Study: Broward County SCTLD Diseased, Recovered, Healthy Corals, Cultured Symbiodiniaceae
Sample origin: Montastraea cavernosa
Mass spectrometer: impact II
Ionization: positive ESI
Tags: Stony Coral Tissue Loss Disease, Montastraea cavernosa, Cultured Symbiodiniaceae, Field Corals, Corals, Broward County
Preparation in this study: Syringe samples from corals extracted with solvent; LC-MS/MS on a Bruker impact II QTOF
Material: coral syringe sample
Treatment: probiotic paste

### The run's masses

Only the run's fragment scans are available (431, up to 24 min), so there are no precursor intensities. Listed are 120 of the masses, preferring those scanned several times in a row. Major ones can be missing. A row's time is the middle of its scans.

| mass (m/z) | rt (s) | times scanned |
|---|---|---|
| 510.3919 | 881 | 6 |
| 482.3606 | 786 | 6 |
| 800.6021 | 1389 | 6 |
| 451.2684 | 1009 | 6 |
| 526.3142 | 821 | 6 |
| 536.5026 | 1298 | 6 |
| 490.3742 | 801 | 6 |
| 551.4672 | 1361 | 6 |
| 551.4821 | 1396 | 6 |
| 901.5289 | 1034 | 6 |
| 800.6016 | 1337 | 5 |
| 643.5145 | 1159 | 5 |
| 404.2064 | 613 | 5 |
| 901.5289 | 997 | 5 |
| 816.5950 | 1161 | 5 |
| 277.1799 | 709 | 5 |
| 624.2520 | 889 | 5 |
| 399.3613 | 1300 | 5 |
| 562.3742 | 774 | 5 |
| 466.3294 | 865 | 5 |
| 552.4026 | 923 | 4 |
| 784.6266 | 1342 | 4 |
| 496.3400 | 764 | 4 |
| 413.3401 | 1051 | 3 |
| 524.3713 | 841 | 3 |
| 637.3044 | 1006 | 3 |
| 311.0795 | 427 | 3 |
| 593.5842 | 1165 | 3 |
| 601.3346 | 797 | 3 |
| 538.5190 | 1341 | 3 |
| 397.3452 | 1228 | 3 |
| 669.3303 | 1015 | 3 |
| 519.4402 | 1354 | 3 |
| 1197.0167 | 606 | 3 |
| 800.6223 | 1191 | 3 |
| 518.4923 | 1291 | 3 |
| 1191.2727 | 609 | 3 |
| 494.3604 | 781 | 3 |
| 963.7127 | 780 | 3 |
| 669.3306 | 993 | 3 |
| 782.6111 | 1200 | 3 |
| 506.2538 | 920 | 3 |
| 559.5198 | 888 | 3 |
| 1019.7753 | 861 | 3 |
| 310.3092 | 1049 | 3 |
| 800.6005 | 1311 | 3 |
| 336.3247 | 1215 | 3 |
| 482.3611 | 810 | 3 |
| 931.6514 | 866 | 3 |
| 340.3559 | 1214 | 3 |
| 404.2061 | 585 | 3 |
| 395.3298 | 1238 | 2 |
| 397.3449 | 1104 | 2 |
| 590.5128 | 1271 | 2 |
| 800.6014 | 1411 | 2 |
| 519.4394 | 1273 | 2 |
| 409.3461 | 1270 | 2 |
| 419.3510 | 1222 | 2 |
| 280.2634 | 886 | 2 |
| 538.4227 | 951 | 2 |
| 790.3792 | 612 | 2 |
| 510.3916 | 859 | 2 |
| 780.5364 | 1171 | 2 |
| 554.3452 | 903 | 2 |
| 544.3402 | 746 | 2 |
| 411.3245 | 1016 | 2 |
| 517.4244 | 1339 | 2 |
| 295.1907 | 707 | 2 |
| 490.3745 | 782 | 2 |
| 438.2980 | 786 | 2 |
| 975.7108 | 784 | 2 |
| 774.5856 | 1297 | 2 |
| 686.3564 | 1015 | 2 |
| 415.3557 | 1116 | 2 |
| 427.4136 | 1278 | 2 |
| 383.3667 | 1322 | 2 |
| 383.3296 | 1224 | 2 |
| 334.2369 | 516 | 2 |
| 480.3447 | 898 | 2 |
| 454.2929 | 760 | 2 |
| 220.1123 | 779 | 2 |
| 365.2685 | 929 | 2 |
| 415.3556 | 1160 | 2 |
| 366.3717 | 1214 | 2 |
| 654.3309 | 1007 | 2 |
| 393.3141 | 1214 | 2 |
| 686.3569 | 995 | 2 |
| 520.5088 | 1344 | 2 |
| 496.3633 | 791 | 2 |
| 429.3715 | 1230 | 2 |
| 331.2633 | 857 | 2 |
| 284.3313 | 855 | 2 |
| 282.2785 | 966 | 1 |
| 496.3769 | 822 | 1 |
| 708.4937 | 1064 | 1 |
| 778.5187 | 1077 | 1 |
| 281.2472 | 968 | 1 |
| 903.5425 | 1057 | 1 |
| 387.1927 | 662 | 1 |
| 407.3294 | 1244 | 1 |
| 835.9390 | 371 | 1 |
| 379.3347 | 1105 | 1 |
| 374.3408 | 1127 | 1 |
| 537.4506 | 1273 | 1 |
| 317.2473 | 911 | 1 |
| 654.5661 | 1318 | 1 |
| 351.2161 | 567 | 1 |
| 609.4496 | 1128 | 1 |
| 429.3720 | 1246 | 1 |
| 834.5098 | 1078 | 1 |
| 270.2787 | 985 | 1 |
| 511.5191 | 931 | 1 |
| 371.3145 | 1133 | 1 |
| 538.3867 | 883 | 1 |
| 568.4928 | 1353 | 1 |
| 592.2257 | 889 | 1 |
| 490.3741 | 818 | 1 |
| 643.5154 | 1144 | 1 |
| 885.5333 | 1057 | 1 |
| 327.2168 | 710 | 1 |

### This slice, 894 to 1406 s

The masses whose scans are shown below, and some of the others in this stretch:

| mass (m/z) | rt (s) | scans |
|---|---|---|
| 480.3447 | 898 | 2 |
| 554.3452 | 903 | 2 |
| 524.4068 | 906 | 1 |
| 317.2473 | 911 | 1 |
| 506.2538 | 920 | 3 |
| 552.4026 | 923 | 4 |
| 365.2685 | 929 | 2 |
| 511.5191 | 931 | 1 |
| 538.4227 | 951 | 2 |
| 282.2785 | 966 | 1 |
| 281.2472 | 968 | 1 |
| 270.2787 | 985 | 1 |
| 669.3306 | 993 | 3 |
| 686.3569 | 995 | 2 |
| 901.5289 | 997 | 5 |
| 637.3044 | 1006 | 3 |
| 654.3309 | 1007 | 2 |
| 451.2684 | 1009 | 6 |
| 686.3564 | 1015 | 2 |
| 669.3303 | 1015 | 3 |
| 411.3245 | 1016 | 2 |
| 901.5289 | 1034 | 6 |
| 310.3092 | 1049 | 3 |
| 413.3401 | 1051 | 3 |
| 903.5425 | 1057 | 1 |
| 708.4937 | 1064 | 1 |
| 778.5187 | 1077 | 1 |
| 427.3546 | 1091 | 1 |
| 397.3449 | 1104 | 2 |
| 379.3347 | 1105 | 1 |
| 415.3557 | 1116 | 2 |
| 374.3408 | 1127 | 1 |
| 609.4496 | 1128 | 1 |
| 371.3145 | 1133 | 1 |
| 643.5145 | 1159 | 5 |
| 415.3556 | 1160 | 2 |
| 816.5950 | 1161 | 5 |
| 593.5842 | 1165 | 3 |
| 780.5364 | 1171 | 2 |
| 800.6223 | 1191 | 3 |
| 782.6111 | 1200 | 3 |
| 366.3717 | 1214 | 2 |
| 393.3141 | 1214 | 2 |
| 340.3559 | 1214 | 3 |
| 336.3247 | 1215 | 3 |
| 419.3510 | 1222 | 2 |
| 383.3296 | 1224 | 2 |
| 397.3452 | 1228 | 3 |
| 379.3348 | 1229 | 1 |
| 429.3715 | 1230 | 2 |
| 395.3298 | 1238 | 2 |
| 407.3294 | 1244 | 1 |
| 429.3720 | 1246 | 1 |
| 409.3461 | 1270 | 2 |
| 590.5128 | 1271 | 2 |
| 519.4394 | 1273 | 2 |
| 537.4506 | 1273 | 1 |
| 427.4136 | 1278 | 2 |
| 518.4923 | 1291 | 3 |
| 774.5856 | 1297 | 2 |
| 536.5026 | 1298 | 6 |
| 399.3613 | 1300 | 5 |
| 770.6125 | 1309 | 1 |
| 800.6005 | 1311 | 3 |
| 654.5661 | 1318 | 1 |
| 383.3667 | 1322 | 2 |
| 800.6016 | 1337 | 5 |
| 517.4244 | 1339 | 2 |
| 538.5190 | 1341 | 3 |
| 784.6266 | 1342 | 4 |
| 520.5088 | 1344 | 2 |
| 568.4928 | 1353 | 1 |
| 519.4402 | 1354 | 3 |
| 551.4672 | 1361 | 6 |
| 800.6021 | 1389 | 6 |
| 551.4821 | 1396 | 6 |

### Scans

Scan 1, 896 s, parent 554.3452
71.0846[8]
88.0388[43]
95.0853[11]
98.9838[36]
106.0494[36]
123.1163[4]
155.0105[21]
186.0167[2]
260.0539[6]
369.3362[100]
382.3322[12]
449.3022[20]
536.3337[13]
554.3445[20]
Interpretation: Lipid LPS 20:0 (C26H52NO9P, [M+H]+); chains and positions are not fixed. Estimated probability 0.92.

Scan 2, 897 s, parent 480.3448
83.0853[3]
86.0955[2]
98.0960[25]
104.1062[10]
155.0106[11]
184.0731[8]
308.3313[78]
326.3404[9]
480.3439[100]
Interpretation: Lipid LPE O-19:1 (C24H50NO6P, [M+H]+); chains and positions are not fixed. Estimated probability 0.90.

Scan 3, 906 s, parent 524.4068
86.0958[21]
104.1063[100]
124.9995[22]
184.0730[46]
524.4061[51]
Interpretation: Ion formula C27H59NO6P+; adduct and structure open. Estimated probability 1.00.

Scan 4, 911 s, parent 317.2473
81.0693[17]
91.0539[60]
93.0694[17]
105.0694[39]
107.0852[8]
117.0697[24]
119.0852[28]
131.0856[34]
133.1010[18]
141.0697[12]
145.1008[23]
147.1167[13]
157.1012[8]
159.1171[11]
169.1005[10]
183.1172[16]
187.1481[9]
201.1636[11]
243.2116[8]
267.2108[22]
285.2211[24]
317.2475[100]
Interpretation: Ion formula C21H33O2+; adduct and structure open. Estimated probability 1.00.

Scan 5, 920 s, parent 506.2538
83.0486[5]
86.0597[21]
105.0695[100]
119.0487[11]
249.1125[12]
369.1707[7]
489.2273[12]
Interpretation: Ion formula C30H36NO6+; adduct and structure open. Estimated probability 0.95.

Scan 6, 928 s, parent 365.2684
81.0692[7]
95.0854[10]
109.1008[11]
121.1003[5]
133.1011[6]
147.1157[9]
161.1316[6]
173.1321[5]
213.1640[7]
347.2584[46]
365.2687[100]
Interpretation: Ion C22H37O4+, likely [M+H]+ of C22H36O4; structure open. Estimated probability 0.93.
Chance of each structure for C22H36O4 [M+H]+:
16-O-Acetyldarutigenol, CC(=O)OCC(O)C1(C)C=C2CCC3C(C)(C)C(O)CCC3(C)C2CC1, p=0.24
CC(O)C1CCC2C3CC(O)C4CC5(CCC4(C)C3CC12C)OCCO5, p=0.05
not listed, p=0.71

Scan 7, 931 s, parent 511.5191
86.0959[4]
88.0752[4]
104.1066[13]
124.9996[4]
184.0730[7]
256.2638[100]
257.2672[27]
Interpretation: Ion formula C32H67N2O2+; adduct and structure open. Estimated probability 0.94.

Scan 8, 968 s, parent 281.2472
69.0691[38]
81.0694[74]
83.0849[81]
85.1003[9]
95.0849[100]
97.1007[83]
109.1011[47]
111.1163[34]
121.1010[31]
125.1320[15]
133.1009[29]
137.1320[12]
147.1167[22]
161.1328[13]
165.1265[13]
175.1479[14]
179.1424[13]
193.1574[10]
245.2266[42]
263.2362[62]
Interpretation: Ion formula C18H33O2+; adduct and structure open. Estimated probability 1.00. Class: Fatty Acyls.

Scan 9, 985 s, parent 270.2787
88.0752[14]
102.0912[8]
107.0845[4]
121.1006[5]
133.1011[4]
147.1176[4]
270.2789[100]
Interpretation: Ion C17H36NO+, likely [M+H]+ of C17H35NO; structure open. Estimated probability 0.94.
Chance of each structure for C17H35NO [M+H]+:
Heptadecanamide, CCCCCCCCCCCCCCCCC(N)=O, p=0.42
Capsi-amide, CC(=O)NCCCCCCCCCCCCC(C)C, p=0.07
not listed, p=0.51

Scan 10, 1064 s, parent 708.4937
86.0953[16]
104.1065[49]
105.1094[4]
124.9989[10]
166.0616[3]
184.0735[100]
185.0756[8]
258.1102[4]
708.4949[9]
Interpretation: Level 3: PC O-32:6 | C40H70NO7P | [M+H]+.

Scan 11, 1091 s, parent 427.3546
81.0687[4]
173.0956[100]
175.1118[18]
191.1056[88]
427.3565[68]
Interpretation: Ion formula probably C29H47O2+. Estimated probability 0.64. Class: Steroids and steroid derivatives.
Chance of each structure for C29H46O2 [M+H]+:
CCC(CCC(C)C1CCC2C3=CC(=O)C4(O)CC=CCC4(C)C3CCC21C)C(C)C, p=0.11
not listed, p=0.89

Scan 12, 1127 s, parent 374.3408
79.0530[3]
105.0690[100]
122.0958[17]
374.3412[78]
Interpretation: Ion C25H44NO+, likely [M+H]+ of C25H43NO; structure open. Estimated probability 1.00. Class: Fatty Acyls.

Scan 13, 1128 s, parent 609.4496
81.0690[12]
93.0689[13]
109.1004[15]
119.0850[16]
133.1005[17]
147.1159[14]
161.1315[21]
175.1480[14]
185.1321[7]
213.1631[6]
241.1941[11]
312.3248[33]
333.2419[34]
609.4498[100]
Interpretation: Ion formula probably C39H61O5+.

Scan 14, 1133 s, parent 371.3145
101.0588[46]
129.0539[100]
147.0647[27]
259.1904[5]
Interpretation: Ion formula C22H43O4+; adduct and structure open. Estimated probability 0.99.

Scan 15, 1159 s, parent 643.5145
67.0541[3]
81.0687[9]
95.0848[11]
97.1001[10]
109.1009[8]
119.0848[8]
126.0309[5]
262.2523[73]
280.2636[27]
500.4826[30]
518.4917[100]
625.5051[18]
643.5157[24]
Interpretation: Mass differences fit H2O to 625.5051. Tentatively CCCCCCCCCC=CCCC=CC(O)C(COP(=O)(O)CCN)NC(=O)CCCCCCCCCCCCCCC or a related isomer (C36H71N2O5P, [M+H]+). Estimated probability 0.58.

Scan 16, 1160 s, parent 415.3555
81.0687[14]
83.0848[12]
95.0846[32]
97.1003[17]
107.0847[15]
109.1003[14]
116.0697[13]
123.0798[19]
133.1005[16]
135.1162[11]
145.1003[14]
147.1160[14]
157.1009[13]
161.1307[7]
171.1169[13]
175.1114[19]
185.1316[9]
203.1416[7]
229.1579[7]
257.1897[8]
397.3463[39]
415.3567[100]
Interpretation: Ion C28H47O2+, likely [M+H]+ of C28H46O2; structure open. Estimated probability 0.90. Class: Steroids and steroid derivatives.
Chance of each structure for C28H46O2 [M+H]+:
CC(C)C(C)CCC(C)C1CCC2C3C(C=O)=C4CC(O)CCC4(C)C3CCC12C, p=0.15
7-Ketocampesterol, CC(C)C(C)CCC(C)C1CCC2C3C(=O)C=C4CC(O)CCC4(C)C3CCC12C, p=0.06
CCC(CCCC1CCC2C3C(=O)C=C4CC(O)CCC4(C)C3CCC12C)C(C)C, p=0.05
CC(C)CCCC(C)C1CCC2C3C(=O)C=C4C(C)(C)OCCC4(C)C3CCC12C, p=0.04
not listed, p=0.70

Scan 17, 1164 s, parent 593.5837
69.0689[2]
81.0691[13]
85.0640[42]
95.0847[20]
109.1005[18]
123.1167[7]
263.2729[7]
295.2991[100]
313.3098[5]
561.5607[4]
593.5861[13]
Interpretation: By mass alone: 123.1167 C9H15+, 109.1005 C8H13+, 95.0847 C7H11+, 81.0691 C6H9+. Formula candidates: C39H77O3+ 0.61. The first would be C39H76O3 as [M+H]+.

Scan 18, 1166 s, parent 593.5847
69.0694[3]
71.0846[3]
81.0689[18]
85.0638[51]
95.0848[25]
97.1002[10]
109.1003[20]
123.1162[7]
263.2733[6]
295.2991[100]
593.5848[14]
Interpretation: By mass alone: 123.1162 C9H15+, 109.1003 C8H13+, 97.1002 C7H13+, 95.0848 C7H11+. Formula candidates: C39H77O3+ 0.86. The first would be C39H76O3 as [M+H]+.

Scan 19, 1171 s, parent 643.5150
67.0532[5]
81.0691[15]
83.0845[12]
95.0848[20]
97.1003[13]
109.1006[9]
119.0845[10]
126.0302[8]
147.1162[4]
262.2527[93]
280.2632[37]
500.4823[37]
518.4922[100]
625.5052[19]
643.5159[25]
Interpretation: Mass differences fit H2O to 625.5052. Tentatively CCCCCCCCCC=CCCC=CC(O)C(COP(=O)(O)CCN)NC(=O)CCCCCCCCCCCCCCC or a related isomer (C36H71N2O5P, [M+H]+). Estimated probability 0.58.

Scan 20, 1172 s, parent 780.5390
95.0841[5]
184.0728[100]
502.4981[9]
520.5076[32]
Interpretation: Probably PI-Cer 34:1;O2, C40H78NO11P, as [M+H]+. Estimated probability 0.82.

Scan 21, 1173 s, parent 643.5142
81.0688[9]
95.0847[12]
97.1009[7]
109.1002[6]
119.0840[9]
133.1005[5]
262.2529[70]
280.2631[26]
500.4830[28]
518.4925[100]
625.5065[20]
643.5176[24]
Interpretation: Tentatively CCCCCCCCCC=CCCC=CC(O)C(COP(=O)(O)CCN)NC(=O)CCCCCCCCCCCCCCC or a related isomer (C36H71N2O5P, [M+H]+). Estimated probability 0.58.

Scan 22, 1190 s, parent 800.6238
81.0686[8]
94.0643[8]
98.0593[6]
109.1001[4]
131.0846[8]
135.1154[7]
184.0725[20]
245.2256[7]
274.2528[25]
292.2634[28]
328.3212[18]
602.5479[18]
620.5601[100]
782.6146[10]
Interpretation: Mass differences fit H2O to 782.6146, C6H12O6 to 620.5601. Ion C45H86NO10+, likely [M+H]+ of C45H85NO10; structure open. Estimated probability 0.89.

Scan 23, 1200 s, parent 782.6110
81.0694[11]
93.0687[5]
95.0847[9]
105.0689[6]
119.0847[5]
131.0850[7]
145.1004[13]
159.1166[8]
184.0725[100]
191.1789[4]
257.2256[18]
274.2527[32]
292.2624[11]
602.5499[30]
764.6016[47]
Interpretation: Mass differences fit H2O to 764.6016, C6H12O6 to 602.5499. By mass alone: 159.1166 C12H15+, 145.1004 C11H13+, 131.0850 C10H11+, 95.0847 C7H11+, 81.0694 C6H9+.

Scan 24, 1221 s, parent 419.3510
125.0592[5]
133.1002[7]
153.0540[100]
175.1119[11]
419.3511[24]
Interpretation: Ion C27H47O3+, likely [M+H]+ of C27H46O3; structure open. Estimated probability 0.75.
Chance of each structure for C27H46O3 [M+H]+:
methyl 4-nonadecoxybenzoate, CCCCCCCCCCCCCCCCCCCOc1ccc(C(=O)OC)cc1, p=0.11
not listed, p=0.89

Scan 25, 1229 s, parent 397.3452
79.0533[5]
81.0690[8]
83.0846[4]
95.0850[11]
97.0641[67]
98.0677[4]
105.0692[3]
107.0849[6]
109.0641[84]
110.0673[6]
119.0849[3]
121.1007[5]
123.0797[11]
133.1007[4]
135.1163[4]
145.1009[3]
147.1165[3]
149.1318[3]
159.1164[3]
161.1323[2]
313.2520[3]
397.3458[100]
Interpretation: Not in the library, but it fragments like Brassicasterol (CC(C)C(C)C=CC(C)C1CCC2C3CC=C4CC(O)CCC4(C)C3CCC12C) offset by -2.0157 = -H2. Formula C28H44O, [M+H]+. Likely change: two fewer hydrogens (one more ring or double bond). Treat the relationship as a lead only.

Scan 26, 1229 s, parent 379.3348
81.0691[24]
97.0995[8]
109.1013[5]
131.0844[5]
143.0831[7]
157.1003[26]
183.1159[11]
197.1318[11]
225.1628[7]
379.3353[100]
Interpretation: Ion formula C28H43+; adduct and structure open. Estimated probability 0.97.
Chance of each structure:
Cc1c2c(cc3c1CCC1(C)C3CCC1C(C)CCC(C)C(C)C)CCC=C2 as [M+H]+, p=0.07
C=C1C(=CC=C2CCCC3(C)C2CCC3C(C)CCC(C)C(C)C)CC(O)CC1O as [M+H-2H2O]+, p=0.05
Cc1c2c(cc3c1CCC1(C)C3CCC1C(C)CCC(C)C(C)C)CC(O)CC2 as [M+H-H2O]+, p=0.04
not listed, p=0.84

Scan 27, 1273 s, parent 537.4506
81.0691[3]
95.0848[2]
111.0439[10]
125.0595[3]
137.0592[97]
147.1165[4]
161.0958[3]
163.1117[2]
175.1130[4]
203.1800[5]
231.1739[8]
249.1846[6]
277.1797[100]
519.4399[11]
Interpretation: The ion is best explained as C33H61O5+.

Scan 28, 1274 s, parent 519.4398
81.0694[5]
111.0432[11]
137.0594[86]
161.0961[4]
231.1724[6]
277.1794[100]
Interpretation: By mass alone: 81.0694 C6H9+. Formula candidates: C33H59O4+ 0.88. The first would be C33H58O4 as [M+H]+.

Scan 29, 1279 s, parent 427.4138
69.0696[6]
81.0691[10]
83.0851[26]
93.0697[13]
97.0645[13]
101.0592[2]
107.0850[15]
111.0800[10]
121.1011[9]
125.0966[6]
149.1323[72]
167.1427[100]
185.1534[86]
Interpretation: Ion C27H55O3+, likely [M+H]+ of C27H54O3; structure open. Estimated probability 0.94.

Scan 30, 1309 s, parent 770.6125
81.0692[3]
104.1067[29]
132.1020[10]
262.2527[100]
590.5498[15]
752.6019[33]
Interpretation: Mass differences fit H2O to 752.6019, C6H12O6 to 590.5498. A weak lead: HexCer 38:2;O3, C44H83NO9, [M+H]+. Estimated probability 0.67.

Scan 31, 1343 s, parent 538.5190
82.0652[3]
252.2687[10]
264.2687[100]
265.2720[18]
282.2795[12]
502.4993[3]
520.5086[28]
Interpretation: The fragments point to ceramide: Cer 18:1;O2/16:0, C34H67NO3, [M+H]+.

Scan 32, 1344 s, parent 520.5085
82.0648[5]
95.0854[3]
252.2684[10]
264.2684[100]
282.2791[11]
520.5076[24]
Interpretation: Comes out with scan 31, and together they fit one molecule, C34H67NO3, as [M+H]+ there and [M+H-H2O]+ here. That would make the ion C34H66NO2+.

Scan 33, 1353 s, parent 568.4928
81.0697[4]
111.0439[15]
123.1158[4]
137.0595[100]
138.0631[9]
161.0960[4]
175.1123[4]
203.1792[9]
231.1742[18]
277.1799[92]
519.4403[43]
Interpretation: Formula candidates: C34H66NO5+ 0.89.

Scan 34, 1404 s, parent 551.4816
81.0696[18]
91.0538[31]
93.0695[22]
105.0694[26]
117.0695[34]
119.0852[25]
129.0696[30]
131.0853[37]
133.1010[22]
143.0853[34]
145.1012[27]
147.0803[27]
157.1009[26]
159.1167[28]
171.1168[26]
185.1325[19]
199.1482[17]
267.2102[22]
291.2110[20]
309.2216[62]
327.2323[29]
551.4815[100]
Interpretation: By mass alone: 143.0853 C11H11+, 131.0853 C10H11+, 129.0696 C10H9+, 117.0695 C9H9+, 91.0538 C7H7+. Commonly read as 91.0538 (benzyl or tropylium), though other structures fit. Formula candidates: C38H63O2+ 0.83.

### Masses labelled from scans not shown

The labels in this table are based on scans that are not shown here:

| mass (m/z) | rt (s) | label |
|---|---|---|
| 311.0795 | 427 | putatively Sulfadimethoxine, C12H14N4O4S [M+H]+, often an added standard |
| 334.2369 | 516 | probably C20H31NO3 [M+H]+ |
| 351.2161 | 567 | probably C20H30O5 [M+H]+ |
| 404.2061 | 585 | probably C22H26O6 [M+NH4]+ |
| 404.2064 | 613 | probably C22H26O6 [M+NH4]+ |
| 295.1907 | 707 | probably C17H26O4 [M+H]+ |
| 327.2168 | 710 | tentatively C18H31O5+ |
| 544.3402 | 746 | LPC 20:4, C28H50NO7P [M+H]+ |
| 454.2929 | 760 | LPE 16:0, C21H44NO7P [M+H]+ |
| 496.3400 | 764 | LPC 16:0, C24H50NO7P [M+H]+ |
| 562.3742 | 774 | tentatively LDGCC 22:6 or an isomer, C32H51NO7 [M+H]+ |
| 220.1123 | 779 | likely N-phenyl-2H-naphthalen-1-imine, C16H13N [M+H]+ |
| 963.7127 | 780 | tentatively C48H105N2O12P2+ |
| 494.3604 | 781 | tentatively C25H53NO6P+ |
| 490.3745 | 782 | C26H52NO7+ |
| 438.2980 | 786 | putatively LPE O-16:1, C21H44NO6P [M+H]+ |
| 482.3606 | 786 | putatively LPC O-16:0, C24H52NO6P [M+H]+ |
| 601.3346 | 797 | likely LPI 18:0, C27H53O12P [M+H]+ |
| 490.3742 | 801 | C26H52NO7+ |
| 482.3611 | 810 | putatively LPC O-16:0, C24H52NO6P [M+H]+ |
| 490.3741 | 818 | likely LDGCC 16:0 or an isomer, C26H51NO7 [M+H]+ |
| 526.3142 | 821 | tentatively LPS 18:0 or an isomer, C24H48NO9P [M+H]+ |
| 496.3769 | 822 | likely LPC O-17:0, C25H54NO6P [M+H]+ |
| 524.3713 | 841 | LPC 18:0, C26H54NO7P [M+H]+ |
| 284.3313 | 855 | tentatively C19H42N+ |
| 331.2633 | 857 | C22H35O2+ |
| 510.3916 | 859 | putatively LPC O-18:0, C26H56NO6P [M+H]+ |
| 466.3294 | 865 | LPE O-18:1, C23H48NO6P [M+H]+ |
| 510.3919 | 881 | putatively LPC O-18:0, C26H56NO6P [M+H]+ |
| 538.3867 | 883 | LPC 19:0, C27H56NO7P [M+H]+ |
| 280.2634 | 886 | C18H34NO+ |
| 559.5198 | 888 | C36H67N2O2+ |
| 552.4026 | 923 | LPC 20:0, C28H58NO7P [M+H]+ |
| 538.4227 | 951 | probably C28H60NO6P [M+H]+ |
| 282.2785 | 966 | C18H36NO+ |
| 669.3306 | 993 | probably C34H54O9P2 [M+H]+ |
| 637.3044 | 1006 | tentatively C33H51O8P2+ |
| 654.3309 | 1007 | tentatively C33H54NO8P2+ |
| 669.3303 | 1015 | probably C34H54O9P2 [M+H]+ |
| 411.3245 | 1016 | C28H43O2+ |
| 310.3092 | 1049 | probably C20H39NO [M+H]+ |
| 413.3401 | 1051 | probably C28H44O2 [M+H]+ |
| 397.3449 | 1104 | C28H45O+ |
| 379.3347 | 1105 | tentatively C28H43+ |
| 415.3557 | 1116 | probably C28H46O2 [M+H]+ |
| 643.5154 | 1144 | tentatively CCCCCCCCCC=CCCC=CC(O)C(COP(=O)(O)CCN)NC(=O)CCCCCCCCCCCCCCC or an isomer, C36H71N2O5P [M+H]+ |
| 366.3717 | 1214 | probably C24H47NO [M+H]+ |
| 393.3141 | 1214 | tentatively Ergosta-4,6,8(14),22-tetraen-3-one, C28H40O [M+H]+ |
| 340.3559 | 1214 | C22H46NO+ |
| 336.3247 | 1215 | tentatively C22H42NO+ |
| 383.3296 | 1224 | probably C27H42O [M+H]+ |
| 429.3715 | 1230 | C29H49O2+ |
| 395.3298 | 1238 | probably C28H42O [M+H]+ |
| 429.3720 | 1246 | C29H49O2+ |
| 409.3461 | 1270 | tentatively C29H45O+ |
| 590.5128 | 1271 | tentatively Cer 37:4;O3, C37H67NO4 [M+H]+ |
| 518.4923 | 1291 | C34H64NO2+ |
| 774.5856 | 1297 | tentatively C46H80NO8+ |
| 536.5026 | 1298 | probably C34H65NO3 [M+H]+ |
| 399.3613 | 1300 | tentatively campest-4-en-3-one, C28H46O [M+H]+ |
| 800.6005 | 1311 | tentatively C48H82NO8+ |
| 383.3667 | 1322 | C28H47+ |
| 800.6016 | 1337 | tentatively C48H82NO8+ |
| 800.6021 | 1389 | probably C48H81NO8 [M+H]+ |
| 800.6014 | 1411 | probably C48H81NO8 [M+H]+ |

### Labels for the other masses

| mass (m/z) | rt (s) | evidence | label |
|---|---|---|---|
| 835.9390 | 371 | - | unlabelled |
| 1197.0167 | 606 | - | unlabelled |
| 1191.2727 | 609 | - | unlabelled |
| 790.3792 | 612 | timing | probably [2M+NH4]+ of the molecule that gives 404.2064 (C22H26O6) |
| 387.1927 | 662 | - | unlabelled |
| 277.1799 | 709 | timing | probably [M+H-H2O]+ of the molecule that gives 295.1907 (C17H26O4) |
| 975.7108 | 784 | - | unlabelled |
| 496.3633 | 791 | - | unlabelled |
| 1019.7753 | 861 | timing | probably [2M+H]+ of the molecule that gives 510.3916 (putatively LPC O-18:0) |
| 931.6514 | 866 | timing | probably [2M+H]+ of the molecule that gives 466.3294 (LPE O-18:1) |
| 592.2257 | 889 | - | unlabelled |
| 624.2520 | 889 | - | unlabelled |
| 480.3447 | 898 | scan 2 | LPE O-19:1, C24H50NO6P [M+H]+ |
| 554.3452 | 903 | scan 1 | LPS 20:0, C26H52NO9P [M+H]+ |
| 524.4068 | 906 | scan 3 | C27H59NO6P+ |
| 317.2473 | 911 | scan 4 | C21H33O2+ |
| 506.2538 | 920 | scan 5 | C30H36NO6+ |
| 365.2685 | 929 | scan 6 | probably C22H36O4 [M+H]+ |
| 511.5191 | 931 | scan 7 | C32H67N2O2+ |
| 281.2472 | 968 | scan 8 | C18H33O2+ |
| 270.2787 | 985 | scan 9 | probably C17H35NO [M+H]+ |
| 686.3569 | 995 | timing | probably [M+NH4]+ of the molecule that gives 669.3306 (C34H54O9P2) |
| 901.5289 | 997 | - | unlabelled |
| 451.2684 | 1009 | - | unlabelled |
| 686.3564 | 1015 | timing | probably [M+NH4]+ of the molecule that gives 669.3303 (C34H54O9P2) |
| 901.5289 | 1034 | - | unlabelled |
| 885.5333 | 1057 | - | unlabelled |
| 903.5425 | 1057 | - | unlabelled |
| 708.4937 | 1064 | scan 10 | PC O-32:6, C40H70NO7P [M+H]+ |
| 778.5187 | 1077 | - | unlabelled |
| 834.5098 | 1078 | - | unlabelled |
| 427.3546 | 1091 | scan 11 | tentatively C29H47O2+ |
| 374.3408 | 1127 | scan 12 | probably C25H43NO [M+H]+ |
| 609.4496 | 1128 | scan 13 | tentatively C39H61O5+ |
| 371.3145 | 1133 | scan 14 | C22H43O4+ |
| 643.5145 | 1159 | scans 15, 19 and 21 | tentatively CCCCCCCCCC=CCCC=CC(O)C(COP(=O)(O)CCN)NC(=O)CCCCCCCCCCCCCCC or an isomer, C36H71N2O5P [M+H]+ |
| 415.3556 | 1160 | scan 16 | probably C28H46O2 [M+H]+ |
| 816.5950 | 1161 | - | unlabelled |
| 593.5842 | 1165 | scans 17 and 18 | unlabelled |
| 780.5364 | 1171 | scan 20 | likely PI-Cer 34:1;O2, C40H78NO11P [M+H]+ |
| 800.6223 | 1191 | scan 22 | probably C45H85NO10 [M+H]+ |
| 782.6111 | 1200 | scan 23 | unlabelled |
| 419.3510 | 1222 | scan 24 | probably C27H46O3 [M+H]+ |
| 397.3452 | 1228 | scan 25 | probably C28H44O [M+H]+ |
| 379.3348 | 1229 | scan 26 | C28H43+ |
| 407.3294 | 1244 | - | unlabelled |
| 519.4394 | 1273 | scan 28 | unlabelled |
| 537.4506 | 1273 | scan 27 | C33H61O5+ |
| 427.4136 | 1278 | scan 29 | probably C27H54O3 [M+H]+ |
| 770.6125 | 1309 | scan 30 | tentatively HexCer 38:2;O3, C44H83NO9 [M+H]+ |
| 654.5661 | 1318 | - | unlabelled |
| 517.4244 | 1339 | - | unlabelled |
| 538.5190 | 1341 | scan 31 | Cer 18:1;O2/16:0, C34H67NO3 [M+H]+ |
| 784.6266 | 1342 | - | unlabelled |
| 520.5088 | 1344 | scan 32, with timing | probably [M+H-H2O]+ of the molecule that gives 538.5190 (Cer 18:1;O2/16:0) |
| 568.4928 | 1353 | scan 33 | unlabelled |
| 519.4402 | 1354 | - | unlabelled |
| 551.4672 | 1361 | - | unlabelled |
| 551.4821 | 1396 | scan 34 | unlabelled |

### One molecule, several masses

- At 613 s, 2 masses probably come from one molecule, C22H26O6: 404.2064 [M+NH4]+ and 790.3792 [2M+NH4]+.
- At 707 s, 2 masses probably come from one molecule, C17H26O4: 295.1907 [M+H]+ and 277.1799 [M+H-H2O]+.
- At 859 s, 2 masses probably come from one molecule, putatively LPC O-18:0 (C26H56NO6P): 510.3916 [M+H]+ and 1019.7753 [2M+H]+.
- At 865 s, 2 masses probably come from one molecule, LPE O-18:1 (C23H48NO6P): 466.3294 [M+H]+ and 931.6514 [2M+H]+.
- At 993 s, 2 masses probably come from one molecule, C34H54O9P2: 669.3306 [M+H]+ and 686.3569 [M+NH4]+.
- At 1015 s, 2 masses probably come from one molecule, C34H54O9P2: 669.3303 [M+H]+ and 686.3564 [M+NH4]+.
- At 1341 s, 2 masses probably come from one molecule, Cer 18:1;O2/16:0 (C34H67NO3): 538.5190 [M+H]+ and 520.5088 [M+H-H2O]+.